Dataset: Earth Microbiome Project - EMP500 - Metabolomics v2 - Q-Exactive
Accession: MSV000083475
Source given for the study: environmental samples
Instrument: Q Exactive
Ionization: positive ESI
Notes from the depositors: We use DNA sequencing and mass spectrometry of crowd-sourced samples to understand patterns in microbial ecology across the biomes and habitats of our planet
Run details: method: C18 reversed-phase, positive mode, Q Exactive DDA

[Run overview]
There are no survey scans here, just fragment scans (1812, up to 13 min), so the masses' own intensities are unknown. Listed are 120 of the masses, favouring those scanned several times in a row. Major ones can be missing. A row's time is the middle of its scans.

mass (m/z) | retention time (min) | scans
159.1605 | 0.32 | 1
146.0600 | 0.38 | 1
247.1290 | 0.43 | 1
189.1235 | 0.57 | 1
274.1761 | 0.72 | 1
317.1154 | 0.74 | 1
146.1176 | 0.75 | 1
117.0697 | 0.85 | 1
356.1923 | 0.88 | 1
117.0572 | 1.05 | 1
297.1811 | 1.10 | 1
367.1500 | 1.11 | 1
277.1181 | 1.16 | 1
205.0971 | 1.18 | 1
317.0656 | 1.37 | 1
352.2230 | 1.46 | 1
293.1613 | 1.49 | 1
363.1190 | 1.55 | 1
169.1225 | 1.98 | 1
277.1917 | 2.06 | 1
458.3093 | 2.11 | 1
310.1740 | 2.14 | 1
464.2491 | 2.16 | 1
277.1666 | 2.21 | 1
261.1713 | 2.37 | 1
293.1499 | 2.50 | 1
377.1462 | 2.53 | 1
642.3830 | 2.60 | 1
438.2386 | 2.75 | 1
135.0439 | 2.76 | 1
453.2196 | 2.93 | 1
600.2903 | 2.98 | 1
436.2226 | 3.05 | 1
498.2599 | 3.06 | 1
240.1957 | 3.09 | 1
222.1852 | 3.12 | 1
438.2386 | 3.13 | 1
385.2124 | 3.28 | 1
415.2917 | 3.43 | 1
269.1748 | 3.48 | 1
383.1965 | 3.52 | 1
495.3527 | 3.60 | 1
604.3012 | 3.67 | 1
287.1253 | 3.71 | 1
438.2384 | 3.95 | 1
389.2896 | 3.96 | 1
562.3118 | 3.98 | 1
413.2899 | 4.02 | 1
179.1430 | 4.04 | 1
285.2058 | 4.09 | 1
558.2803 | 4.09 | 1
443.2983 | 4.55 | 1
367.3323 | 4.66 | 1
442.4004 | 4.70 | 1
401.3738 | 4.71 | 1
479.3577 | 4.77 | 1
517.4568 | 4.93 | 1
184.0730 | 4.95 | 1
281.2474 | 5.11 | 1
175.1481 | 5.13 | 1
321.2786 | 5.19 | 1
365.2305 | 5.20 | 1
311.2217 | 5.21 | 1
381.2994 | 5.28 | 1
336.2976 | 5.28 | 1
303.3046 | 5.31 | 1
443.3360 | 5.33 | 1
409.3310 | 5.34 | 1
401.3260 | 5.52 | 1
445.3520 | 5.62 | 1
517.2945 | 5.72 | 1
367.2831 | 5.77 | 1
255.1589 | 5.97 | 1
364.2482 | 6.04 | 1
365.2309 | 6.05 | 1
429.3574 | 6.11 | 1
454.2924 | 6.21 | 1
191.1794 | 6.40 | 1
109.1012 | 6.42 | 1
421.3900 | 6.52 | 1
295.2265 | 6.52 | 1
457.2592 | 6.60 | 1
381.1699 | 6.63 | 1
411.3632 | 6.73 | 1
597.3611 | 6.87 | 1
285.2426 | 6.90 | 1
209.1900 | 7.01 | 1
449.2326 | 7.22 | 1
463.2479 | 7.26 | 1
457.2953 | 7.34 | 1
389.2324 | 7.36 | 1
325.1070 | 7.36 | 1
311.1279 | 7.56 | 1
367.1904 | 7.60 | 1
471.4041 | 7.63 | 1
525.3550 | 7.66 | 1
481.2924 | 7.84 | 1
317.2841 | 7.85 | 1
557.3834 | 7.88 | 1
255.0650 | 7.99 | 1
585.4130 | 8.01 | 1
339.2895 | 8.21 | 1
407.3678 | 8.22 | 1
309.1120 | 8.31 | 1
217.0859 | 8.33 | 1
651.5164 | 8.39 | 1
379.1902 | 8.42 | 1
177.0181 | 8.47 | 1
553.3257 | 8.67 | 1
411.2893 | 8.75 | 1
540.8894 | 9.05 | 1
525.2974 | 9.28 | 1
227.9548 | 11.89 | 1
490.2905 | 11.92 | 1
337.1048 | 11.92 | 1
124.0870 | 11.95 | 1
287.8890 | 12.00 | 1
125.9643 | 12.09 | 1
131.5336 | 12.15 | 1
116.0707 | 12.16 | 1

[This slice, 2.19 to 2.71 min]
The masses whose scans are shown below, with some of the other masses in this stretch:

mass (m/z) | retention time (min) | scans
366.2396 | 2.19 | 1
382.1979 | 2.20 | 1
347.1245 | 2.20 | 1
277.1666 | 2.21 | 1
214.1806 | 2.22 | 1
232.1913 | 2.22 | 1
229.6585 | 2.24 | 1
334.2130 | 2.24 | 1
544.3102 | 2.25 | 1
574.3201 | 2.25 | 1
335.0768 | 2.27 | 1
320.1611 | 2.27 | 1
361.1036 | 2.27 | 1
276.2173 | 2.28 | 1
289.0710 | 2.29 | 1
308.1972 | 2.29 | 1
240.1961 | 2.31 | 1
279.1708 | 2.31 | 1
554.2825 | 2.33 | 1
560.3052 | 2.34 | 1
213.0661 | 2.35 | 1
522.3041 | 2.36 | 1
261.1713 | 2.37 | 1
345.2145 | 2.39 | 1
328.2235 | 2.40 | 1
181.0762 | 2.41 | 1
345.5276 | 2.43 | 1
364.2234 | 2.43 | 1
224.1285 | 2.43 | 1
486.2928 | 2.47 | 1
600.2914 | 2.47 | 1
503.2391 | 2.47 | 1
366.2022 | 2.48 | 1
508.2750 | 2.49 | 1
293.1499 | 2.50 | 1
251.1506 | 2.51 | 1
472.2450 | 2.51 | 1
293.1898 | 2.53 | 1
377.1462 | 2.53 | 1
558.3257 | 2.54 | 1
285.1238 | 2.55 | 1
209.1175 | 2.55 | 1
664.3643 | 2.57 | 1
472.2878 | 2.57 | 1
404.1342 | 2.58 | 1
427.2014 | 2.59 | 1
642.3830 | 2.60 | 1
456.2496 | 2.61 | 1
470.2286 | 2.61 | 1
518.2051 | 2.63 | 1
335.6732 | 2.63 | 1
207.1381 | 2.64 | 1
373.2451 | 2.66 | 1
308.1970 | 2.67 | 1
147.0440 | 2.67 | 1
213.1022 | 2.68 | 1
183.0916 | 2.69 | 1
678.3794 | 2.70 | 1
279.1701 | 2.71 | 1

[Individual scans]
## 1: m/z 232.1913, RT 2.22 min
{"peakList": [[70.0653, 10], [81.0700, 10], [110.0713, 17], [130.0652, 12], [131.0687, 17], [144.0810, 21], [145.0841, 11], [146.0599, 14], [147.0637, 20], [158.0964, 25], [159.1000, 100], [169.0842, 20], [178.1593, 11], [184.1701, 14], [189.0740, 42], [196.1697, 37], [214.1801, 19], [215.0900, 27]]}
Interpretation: Best ion formula, uncertain: C12H26NO3+. This spectrum alone may not be enough to confirm it. Some main peaks are unassigned, so the spectrum may be mixed.

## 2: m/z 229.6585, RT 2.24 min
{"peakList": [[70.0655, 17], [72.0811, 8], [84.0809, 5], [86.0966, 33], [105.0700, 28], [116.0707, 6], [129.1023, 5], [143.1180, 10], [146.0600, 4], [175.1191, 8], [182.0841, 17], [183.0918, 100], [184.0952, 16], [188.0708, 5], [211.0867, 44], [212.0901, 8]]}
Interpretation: No annotation.

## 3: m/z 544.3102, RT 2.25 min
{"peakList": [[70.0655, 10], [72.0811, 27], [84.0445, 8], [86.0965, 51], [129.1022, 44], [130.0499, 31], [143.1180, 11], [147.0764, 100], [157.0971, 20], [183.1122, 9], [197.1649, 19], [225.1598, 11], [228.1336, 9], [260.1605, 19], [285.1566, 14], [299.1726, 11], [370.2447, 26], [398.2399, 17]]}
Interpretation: Low-mass fragments fit 157.0971 C7H13N2O2+, 147.0764 C5H11N2O3+, 143.1180 C7H15N2O+, 130.0499 C5H8NO3+, 129.1022 C6H13N2O+, 86.0965 C5H12N+, 84.0445 C4H6NO+, 72.0811 C4H10N+, 70.0655 C4H8N+.

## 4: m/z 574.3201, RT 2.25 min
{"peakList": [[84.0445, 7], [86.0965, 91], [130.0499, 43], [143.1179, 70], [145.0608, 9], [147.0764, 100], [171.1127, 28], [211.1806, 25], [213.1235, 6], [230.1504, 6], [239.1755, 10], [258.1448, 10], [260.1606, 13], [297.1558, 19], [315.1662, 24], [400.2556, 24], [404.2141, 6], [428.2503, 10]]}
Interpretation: Low-mass fragments fit 171.1127 C8H15N2O2+, 147.0764 C5H11N2O3+, 145.0608 C5H9N2O3+, 143.1179 C7H15N2O+, 130.0499 C5H8NO3+, 86.0965 C5H12N+, 84.0445 C4H6NO+. Formula candidates: C24H44N7O9+ 0.14.

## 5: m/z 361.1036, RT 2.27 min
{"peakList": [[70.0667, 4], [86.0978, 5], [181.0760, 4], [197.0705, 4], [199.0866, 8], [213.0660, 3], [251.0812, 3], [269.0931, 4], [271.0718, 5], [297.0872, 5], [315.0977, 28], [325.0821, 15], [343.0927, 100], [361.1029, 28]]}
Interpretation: Best ion formula, uncertain: C12H22N2NaO7S+. This ion alone may not settle the call. (p = 0.53).
Peak formulas, by exact mass: 199.0866: C7H16N2NaOS+ (C5H6O6 lost) | 271.0718: C9H16N2NaO4S+ (C3H6O3 lost) | 297.0872: C11H18N2NaO4S+ (CH2O2 + H2O lost) | 315.0977: C11H20N2NaO5S+ (CH2O2 lost) | 343.0927: C12H20N2NaO6S+ (H2O lost) | 361.1029: C12H22N2NaO7S+ precursor

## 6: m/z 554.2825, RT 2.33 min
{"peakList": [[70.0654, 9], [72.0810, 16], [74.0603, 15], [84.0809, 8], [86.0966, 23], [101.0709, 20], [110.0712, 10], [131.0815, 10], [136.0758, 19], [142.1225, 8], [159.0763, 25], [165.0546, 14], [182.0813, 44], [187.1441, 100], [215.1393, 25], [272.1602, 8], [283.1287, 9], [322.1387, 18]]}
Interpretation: Best ion formula, uncertain: C25H40N5O9+. (p = 0.79).
Peak formulas, by exact mass: 70.0654: C4H8N+ | 72.0810: C4H10N+ | 74.0603: C3H8NO+ | 84.0809: C5H10N+ | 86.0966: C5H12N+ | 101.0709: C4H9N2O+ | 110.0712: C5H8N3+ | 131.0815: C5H11N2O2+ | 136.0758: C8H10NO+ | 142.1225: C8H16NO+ | 159.0763: C6H11N2O3+ | 165.0546: C9H9O3+ | 182.0813: C9H12NO3+ | 187.1441: C9H19N2O2+ | 215.1393: C10H19N2O3+ | 272.1602: C12H22N3O4+ | 283.1287: C13H19N2O5+ | 322.1387: C15H20N3O5+

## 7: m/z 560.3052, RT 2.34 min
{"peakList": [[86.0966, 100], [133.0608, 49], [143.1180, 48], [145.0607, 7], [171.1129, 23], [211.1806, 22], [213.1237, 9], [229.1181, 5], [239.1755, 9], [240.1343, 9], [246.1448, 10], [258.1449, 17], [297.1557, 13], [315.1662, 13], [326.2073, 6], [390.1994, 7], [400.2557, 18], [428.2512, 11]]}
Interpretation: Best ion formula, uncertain: C23H42N7O9+. This spectrum alone may not be enough to confirm it. (p = 0.53).
Peak formulas, by exact mass: 86.0966: C5H12N+ | 133.0608: C4H9N2O3+ | 143.1180: C7H15N2O+ | 145.0607: C5H9N2O3+ | 171.1129: C8H15N2O2+ | 211.1806: C12H23N2O+ | 213.1237: C10H17N2O3+ | 229.1181: C10H17N2O4+ | 239.1755: C13H23N2O2+ | 240.1343: C11H18N3O3+ | 246.1448: C10H20N3O4+ | 258.1449: C11H20N3O4+ | 297.1557: C13H21N4O4+ | 315.1662: C13H23N4O5+ | 326.2073: C16H28N3O4+ | 400.2557: C18H34N5O5+ (C5H8N2O4 lost) | 428.2512: C19H34N5O6+ (C4H8N2O3 lost)

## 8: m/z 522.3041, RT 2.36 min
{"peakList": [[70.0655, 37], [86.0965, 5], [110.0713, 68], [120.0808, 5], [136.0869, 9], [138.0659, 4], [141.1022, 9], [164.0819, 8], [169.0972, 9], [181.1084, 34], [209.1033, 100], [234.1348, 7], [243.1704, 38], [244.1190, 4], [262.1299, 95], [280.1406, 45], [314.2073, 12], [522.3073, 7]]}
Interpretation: Low-mass fragments fit 169.0972 C8H13N2O2+, 141.1022 C7H13N2O+, 136.0869 C7H10N3+, 120.0808 C8H10N+, 110.0713 C5H8N3+, 86.0965 C5H12N+, 70.0655 C4H8N+.

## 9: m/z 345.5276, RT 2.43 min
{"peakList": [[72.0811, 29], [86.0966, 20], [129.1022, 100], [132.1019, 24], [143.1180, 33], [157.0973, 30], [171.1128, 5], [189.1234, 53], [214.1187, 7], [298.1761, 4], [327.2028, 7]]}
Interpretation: Low-mass fragments fit 143.1180 C7H15N2O+, 132.1019 C6H14NO2+, 129.1022 C6H13N2O+, 86.0966 C5H12N+, 72.0811 C4H10N+.

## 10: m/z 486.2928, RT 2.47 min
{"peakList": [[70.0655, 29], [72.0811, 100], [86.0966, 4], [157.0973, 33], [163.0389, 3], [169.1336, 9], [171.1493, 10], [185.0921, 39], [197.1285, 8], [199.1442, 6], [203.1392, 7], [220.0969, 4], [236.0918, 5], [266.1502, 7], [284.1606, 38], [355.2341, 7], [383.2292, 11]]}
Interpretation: Best ion formula, uncertain: C22H40N5O7+. This ion alone may not settle the call. (p = 0.70).
Peak formulas, by exact mass: 70.0655: C4H8N+ | 72.0811: C4H10N+ | 157.0973: C7H13N2O2+ | 169.1336: C9H17N2O+ | 171.1493: C9H19N2O+ | 185.0921: C8H13N2O3+ | 197.1285: C10H17N2O2+ | 199.1442: C10H19N2O2+ | 203.1392: C9H19N2O3+ | 220.0969: C12H14NO3+ | 236.0918: C12H14NO4+ | 266.1502: C13H20N3O3+ | 284.1606: C13H22N3O4+ | 355.2341: C17H31N4O4+ (C5H9NO3 lost) | 383.2292: C18H31N4O5+ (C4H9NO2 lost)

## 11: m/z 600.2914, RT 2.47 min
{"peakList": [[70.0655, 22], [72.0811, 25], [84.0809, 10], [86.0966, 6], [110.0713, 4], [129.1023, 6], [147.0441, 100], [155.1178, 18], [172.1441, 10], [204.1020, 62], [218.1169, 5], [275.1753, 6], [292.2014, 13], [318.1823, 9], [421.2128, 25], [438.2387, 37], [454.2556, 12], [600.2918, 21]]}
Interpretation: Best ion formula, uncertain: C31H42N3O9+. (p = 0.59).
Peak formulas, by exact mass: 70.0655: C4H8N+ | 72.0811: C4H10N+ | 84.0809: C5H10N+ | 86.0966: C5H12N+ | 110.0713: C5H8N3+ | 129.1023: C6H13N2O+ | 147.0441: C9H7O2+ | 155.1178: C8H15N2O+ | 172.1441: C8H18N3O+ | 204.1020: C12H14NO2+ | 218.1169: C13H16NO2+ | 275.1753: C16H23N2O2+ | 292.2014: C16H26N3O2+ | 421.2128: C25H29N2O4+ (C6H13NO5 lost) | 438.2387: C25H32N3O4+ (C6H10O5 lost) | 454.2556: C22H36N3O7+ (C9H6O2 lost) | 600.2918: C31H42N3O9+ precursor

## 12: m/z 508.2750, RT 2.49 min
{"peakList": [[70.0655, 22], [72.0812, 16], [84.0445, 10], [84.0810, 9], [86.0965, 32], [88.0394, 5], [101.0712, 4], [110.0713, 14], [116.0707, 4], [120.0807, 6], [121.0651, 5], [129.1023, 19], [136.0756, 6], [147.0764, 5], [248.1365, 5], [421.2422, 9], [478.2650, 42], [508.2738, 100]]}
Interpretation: Mass differences fit CH2O to 478.2650. Low-mass fragments fit 147.0764 C5H11N2O3+, 136.0756 C8H10NO+, 129.1023 C6H13N2O+, 121.0651 C8H9O+, 120.0807 C8H10N+, 116.0707 C5H10NO2+, 110.0713 C5H8N3+, 101.0712 C4H9N2O+, 88.0394 C3H6NO2+, 86.0965 C5H12N+, 84.0810 C5H10N+, 84.0445 C4H6NO+, 72.0812 C4H10N+, 70.0655 C4H8N+.

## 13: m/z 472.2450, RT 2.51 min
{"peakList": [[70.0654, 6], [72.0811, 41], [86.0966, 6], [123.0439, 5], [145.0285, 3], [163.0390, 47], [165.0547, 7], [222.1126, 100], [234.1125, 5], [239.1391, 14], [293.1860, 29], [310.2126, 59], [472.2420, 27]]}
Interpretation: Tentatively O=C(C=Cc1ccc(O)c(O)c1)NCCCCNCCCNC(=O)CCc1ccc(O)c(O)c1 (C25H33N3O6, [M+H]+). (p = 0.56). Likely class: Phenols.
Ranked candidates for C25H33N3O6 [M+H]+: O=C(C=Cc1ccc(O)c(O)c1)NCCCCNCCCNC(=O)CCc1ccc(O)c(O)c1: 56% | none of these: 44%
Peak formulas, by exact mass: 70.0654: C4H8N+ | 72.0811: C4H10N+ | 86.0966: C5H12N+ | 123.0439: C7H7O2+ | 163.0390: C9H7O3+ | 165.0547: C9H9O3+ | 222.1126: C12H16NO3+ | 234.1125: C13H16NO3+ | 239.1391: C12H19N2O3+ | 293.1860: C16H25N2O3+ (C9H9NO3 lost) | 310.2126: C16H28N3O3+ (C9H6O3 lost) | 472.2420: C25H34N3O6+ precursor

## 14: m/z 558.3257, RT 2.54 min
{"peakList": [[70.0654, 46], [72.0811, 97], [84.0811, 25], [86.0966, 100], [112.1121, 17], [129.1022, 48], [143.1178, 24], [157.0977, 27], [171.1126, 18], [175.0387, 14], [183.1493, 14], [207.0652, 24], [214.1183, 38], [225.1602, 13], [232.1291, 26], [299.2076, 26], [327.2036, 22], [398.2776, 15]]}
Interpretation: Low-mass fragments fit 171.1126 C8H15N2O2+, 157.0977 C7H13N2O2+, 143.1178 C7H15N2O+, 129.1022 C6H13N2O+, 112.1121 C7H14N+, 86.0966 C5H12N+, 84.0811 C5H10N+, 72.0811 C4H10N+, 70.0654 C4H8N+.

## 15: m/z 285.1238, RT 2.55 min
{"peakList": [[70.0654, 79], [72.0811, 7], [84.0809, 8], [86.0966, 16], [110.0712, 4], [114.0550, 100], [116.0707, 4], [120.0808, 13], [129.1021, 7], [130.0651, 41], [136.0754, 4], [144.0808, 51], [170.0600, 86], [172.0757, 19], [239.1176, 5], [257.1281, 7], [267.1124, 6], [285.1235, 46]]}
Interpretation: The ion is C16H17N2O3+. (p = 0.99). Likely class: Carboxylic acids and derivatives.
Ranked candidates for C16H18N2O4 [M+H-H2O]+: O=C(O)C1CCCN1C(=O)C(O)Cc1c[nH]c2ccccc12 (in silico): 13% | none of these: 87%
Peak formulas, by exact mass: 70.0654: C4H8N+ | 72.0811: C4H10N+ | 84.0809: C5H10N+ | 114.0550: C5H8NO2+ (C11H9NO lost) | 116.0707: C5H10NO2+ (C11H7NO lost) | 120.0808: C8H10N+ (C8H7NO3 lost) | 130.0651: C9H8N+ (C7H9NO3 lost) | 136.0754: C8H10NO+ (C8H7NO2 lost) | 144.0808: C10H10N+ (C6H7NO3 lost) | 170.0600: C11H8NO+ (C5H9NO2 lost) | 172.0757: C11H10NO+ (C5H7NO2 lost) | 239.1176: C15H15N2O+ (CH2O2 lost) | 257.1281: C15H17N2O2+ (CO lost) | 267.1124: C16H15N2O2+ (H2O lost) | 285.1235: C16H17N2O3+ precursor

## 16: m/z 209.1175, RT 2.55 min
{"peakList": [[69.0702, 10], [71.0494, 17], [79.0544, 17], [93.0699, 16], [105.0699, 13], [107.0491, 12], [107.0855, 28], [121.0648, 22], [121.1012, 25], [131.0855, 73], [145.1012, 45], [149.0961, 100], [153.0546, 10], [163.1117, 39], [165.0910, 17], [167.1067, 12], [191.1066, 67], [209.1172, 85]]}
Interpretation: The ion is C12H17O3+. (p = 1.00).
Peak formulas, by exact mass: 69.0702: C5H9+ (C7H8O3 lost) | 71.0494: C4H7O+ (C8H10O2 lost) | 79.0544: C6H7+ (C6H10O3 lost) | 93.0699: C7H9+ (C5H8O3 lost) | 105.0699: C8H9+ (C4H8O3 lost) | 107.0491: C7H7O+ (C5H10O2 lost) | 107.0855: C8H11+ (C4H6O3 lost) | 121.0648: C8H9O+ (C4H8O2 lost) | 131.0855: C10H11+ (C2H6O3 lost) | 145.1012: C11H13+ (CH2O2 + H2O lost) | 149.0961: C10H13O+ (C2H4O2 lost) | 153.0546: C8H9O3+ (C4H8 lost) | 163.1117: C11H15O+ (CH2O2 lost) | 165.0910: C10H13O2+ (C2H4O lost) | 167.1067: C10H15O2+ (C2H2O lost) | 191.1066: C12H15O2+ (H2O lost) | 209.1172: C12H17O3+ precursor

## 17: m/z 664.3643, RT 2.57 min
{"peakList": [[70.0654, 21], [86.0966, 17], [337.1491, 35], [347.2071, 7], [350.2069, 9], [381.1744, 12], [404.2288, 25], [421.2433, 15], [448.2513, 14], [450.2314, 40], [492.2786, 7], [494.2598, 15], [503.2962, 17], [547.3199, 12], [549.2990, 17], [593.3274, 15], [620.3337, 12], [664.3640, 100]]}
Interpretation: Low-mass fragments fit 86.0966 C5H12N+, 70.0654 C4H8N+.

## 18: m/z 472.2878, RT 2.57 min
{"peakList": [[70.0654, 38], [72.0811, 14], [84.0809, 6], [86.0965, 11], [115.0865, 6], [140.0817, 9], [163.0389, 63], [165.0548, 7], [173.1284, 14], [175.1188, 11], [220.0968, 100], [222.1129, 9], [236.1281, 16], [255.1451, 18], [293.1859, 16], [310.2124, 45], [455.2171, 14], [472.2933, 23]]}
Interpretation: Low-mass fragments fit 173.1284 C8H17N2O2+, 140.0817 C6H10N3O+, 115.0865 C5H11N2O+, 86.0965 C5H12N+, 84.0809 C5H10N+, 72.0811 C4H10N+, 70.0654 C4H8N+.

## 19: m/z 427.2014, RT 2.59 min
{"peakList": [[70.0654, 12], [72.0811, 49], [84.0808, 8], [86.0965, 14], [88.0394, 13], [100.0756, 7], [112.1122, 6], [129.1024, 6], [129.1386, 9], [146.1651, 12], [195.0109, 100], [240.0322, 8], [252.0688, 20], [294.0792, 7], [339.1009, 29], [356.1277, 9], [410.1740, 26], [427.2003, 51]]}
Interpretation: Mass differences fit NH3 to 410.1740. Formula candidates: C19H31N4O5S+ 0.77. If right, neutral C19H30N4O5S, [M+H]+. Under C19H31N4O5S+: fragment formulas: 410.1740 C19H28N3O5S+, 356.1277 C15H22N3O5S+, 339.1009 C15H19N2O5S+, 294.0792 C14H16NO4S+, 252.0688 C12H14NO3S+, 240.0322 C10H10NO4S+, 195.0109 C9H7O3S+, 146.1651 C7H20N3+, 129.1386 C7H17N2+, 129.1024 C6H13N2O+, 112.1122 C7H14N+, 100.0756 C5H10NO+, 88.0394 C3H6NO2+, 86.0965 C5H12N+, 84.0808 C5H10N+, 72.0811 C4H10N+, 70.0654 C4H8N+.

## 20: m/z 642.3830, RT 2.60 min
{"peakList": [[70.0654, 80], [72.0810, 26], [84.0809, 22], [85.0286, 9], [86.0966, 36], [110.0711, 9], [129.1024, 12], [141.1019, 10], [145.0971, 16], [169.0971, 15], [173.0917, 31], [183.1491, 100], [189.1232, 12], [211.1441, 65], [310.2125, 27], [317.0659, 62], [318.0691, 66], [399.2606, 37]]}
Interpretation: Best ion formula, uncertain: C29H52N7O9+. This spectrum alone may not be enough to confirm it. (p = 0.72).
Peak formulas, by exact mass: 70.0654: C4H8N+ | 72.0810: C4H10N+ | 84.0809: C5H10N+ | 85.0286: C4H5O2+ | 86.0966: C5H12N+ | 110.0711: C5H8N3+ | 129.1024: C6H13N2O+ | 141.1019: C7H13N2O+ | 145.0971: C6H13N2O2+ | 169.0971: C8H13N2O2+ | 173.0917: C7H13N2O3+ | 183.1491: C10H19N2O+ | 189.1232: C8H17N2O3+ | 211.1441: C11H19N2O2+ | 310.2125: C16H28N3O3+ | 399.2606: C19H35N4O5+

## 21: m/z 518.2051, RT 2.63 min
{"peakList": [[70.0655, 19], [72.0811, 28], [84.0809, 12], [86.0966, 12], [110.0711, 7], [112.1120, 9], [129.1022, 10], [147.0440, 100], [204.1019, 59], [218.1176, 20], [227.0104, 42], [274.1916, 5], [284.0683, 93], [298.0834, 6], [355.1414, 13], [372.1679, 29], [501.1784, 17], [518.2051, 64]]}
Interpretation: Mass differences fit NH3 to 501.1784. Formula candidates: C25H33N3O7P+ 0.69; C30H29N3NaO4+ 0.15; C26H33ClN3O6+ 0.14. If right, neutral C25H32N3O7P, [M+H]+. Under C25H33N3O7P+: fragment formulas: 501.1784 C25H30N2O7P+, 372.1679 C16H27N3O5P+, 355.1414 C16H24N2O5P+, 298.0834 C13H17NO5P+, 284.0683 C12H15NO5P+, 274.1916 C16H24N3O+, 227.0104 C9H8O5P+, 218.1176 C13H16NO2+, 204.1019 C12H14NO2+, 147.0440 C9H7O2+, 129.1022 C6H13N2O+, 112.1120 C7H14N+, 110.0711 C5H8N3+, 86.0966 C5H12N+, 84.0809 C5H10N+, 72.0811 C4H10N+, 70.0655 C4H8N+.

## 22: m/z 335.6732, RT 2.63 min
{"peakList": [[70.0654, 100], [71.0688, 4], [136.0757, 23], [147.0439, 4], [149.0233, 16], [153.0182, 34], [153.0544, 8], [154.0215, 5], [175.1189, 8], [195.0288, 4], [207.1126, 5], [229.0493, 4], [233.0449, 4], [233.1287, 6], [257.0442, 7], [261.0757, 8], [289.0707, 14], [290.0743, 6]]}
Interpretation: Low-mass fragments fit 70.0654 C4H8N+.

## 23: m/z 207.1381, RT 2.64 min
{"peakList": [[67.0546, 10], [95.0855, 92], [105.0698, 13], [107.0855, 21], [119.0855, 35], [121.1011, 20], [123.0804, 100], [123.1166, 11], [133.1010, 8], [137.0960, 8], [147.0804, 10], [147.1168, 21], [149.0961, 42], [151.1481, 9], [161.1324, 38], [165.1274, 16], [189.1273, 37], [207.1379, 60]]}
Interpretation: The ion is C13H19O2+. (p = 1.00).
Ranked candidates for C13H18O2 [M+H]+: 4-Oxo-b-ionone, CC(=O)C=CC1=C(C)C(=O)CCC1(C)C: 8% | 3,5,5-trimethyl-4-[(E)-3-oxobut-1-enyl]cyclohex-2-en-1-one, CC(=O)C=CC1C(C)=CC(=O)CC1(C)C: 5% | none of these: 87%
Peak formulas, by exact mass: 67.0546: C5H7+ (C8H12O2 lost) | 95.0855: C7H11+ (C6H8O2 lost) | 105.0698: C8H9+ (C5H10O2 lost) | 107.0855: C8H11+ (C5H8O2 lost) | 119.0855: C9H11+ (C4H8O2 lost) | 123.0804: C8H11O+ (C5H8O lost) | 137.0960: C9H13O+ (C4H6O lost) | 147.0804: C10H11O+ (C3H8O lost) | 147.1168: C11H15+ (C2H4O2 lost) | 149.0961: C10H13O+ (C3H6O lost) | 151.1481: C11H19+ (C2O2 lost) | 161.1324: C12H17+ (CH2O2 lost) | 165.1274: C11H17O+ (C2H2O lost) | 189.1273: C13H17O+ (H2O lost) | 207.1379: C13H19O2+ precursor

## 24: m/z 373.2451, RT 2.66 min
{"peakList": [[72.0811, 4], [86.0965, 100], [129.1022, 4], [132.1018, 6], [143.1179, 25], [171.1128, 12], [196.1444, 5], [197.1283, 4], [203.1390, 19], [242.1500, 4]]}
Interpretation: Ion C17H33N4O5+, likely [M+H]+ of C17H32N4O5; structure open. (p = 0.95).
Peak formulas, by exact mass: 86.0965: C5H12N+ | 129.1022: C6H13N2O+ | 132.1018: C6H14NO2+ | 143.1179: C7H15N2O+ | 171.1128: C8H15N2O2+ | 196.1444: C10H18N3O+ (C7H15NO4 lost) | 197.1283: C10H17N2O2+ (C7H16N2O3 lost) | 203.1390: C9H19N2O3+ (C8H14N2O2 lost)

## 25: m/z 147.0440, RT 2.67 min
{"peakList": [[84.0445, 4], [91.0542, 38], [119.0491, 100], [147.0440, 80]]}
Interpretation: The ion is C9H7O2+. (p = 1.00).
Peak formulas, by exact mass: 91.0542: C7H7+ (C2O2 lost) | 119.0491: C8H7O+ (CO lost) | 147.0440: C9H7O2+ precursor

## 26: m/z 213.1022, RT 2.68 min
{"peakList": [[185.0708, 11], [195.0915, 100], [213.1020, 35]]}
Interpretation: Ion C13H13N2O+, likely [M+H]+ of C13H12N2O; structure open. (p = 0.99).
Ranked candidates for C13H12N2O [M+H]+: Cordysinin C, CC(O)c1nccc2c1[nH]c1ccccc12: 17% | 2-(9H-beta-Carbolin-1-yl)ethanol, OCCc1nccc2c1[nH]c1ccccc12: 5% | 1-(9H-pyrido[3,4-b]indol-3-yl)ethanol, CC(O)c1cc2c(cn1)[nH]c1ccccc12: 3% | none of these: 75%
Peak formulas, by exact mass: 185.0708: C11H9N2O+ (C2H4 lost) | 195.0915: C13H11N2+ (H2O lost) | 213.1020: C13H13N2O+ precursor

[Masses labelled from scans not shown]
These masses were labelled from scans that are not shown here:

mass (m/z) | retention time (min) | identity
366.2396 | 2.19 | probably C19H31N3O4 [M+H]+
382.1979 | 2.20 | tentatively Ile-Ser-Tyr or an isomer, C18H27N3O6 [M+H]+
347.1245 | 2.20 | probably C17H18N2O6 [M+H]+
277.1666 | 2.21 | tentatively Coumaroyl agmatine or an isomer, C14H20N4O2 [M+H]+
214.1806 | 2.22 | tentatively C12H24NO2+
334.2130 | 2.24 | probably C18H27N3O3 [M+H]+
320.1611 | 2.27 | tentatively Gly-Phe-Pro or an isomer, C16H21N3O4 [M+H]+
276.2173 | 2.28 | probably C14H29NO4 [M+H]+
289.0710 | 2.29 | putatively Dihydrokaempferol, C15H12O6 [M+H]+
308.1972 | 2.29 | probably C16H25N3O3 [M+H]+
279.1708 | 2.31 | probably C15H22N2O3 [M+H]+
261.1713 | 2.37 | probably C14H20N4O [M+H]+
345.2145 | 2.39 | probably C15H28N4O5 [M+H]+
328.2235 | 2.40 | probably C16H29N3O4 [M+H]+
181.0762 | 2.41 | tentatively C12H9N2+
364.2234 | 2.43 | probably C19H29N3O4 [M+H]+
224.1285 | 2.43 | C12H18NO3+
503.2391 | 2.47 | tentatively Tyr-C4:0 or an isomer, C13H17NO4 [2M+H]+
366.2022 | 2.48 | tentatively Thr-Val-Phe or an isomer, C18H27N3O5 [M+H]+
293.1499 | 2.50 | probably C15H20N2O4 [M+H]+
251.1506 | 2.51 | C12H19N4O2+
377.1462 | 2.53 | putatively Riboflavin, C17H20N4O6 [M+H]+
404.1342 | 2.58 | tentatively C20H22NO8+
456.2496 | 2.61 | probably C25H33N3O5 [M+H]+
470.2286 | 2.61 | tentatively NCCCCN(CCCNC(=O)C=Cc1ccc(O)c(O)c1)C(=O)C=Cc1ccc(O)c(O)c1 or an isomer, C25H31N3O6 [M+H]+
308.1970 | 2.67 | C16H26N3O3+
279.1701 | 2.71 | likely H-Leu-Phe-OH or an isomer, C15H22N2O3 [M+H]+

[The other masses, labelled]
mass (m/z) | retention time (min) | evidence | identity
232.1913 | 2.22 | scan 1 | tentatively C12H26NO3+ (the spectrum may be mixed)
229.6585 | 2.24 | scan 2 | unlabelled
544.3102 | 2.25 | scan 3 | unlabelled
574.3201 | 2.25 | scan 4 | unlabelled
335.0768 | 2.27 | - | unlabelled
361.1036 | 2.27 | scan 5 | tentatively C12H22N2NaO7S+
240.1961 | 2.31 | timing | probably [M+H-2H2O]+ of the molecule that gives 276.2173 (C14H29NO4)
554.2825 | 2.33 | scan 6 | tentatively C25H40N5O9+
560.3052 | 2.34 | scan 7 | tentatively C23H42N7O9+
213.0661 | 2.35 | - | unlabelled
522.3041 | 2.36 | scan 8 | unlabelled
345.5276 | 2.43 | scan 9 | unlabelled
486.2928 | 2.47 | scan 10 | tentatively C22H40N5O7+
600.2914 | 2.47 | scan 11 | tentatively C31H42N3O9+
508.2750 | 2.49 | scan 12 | unlabelled
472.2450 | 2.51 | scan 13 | tentatively O=C(C=Cc1ccc(O)c(O)c1)NCCCCNCCCNC(=O)CCc1ccc(O)c(O)c1, C25H33N3O6 [M+H]+
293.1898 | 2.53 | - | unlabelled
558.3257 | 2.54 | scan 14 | unlabelled
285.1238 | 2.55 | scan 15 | C16H17N2O3+
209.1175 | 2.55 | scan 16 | C12H17O3+
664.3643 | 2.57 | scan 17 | unlabelled
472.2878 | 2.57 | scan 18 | unlabelled
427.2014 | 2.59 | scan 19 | unlabelled
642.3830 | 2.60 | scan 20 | tentatively C29H52N7O9+
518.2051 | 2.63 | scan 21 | unlabelled
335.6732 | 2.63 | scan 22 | unlabelled
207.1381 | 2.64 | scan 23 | C13H19O2+
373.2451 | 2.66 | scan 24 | probably C17H32N4O5 [M+H]+
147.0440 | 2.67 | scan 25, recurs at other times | C9H7O2+ (perhaps background, or a peak's tail)
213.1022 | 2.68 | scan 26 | probably C13H12N2O [M+H]+
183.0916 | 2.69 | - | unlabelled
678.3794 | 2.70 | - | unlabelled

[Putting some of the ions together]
- At 2.28 min, 2 masses probably come from one molecule, C14H29NO4: 276.2173 [M+H]+ and 240.1961 [M+H-2H2O]+.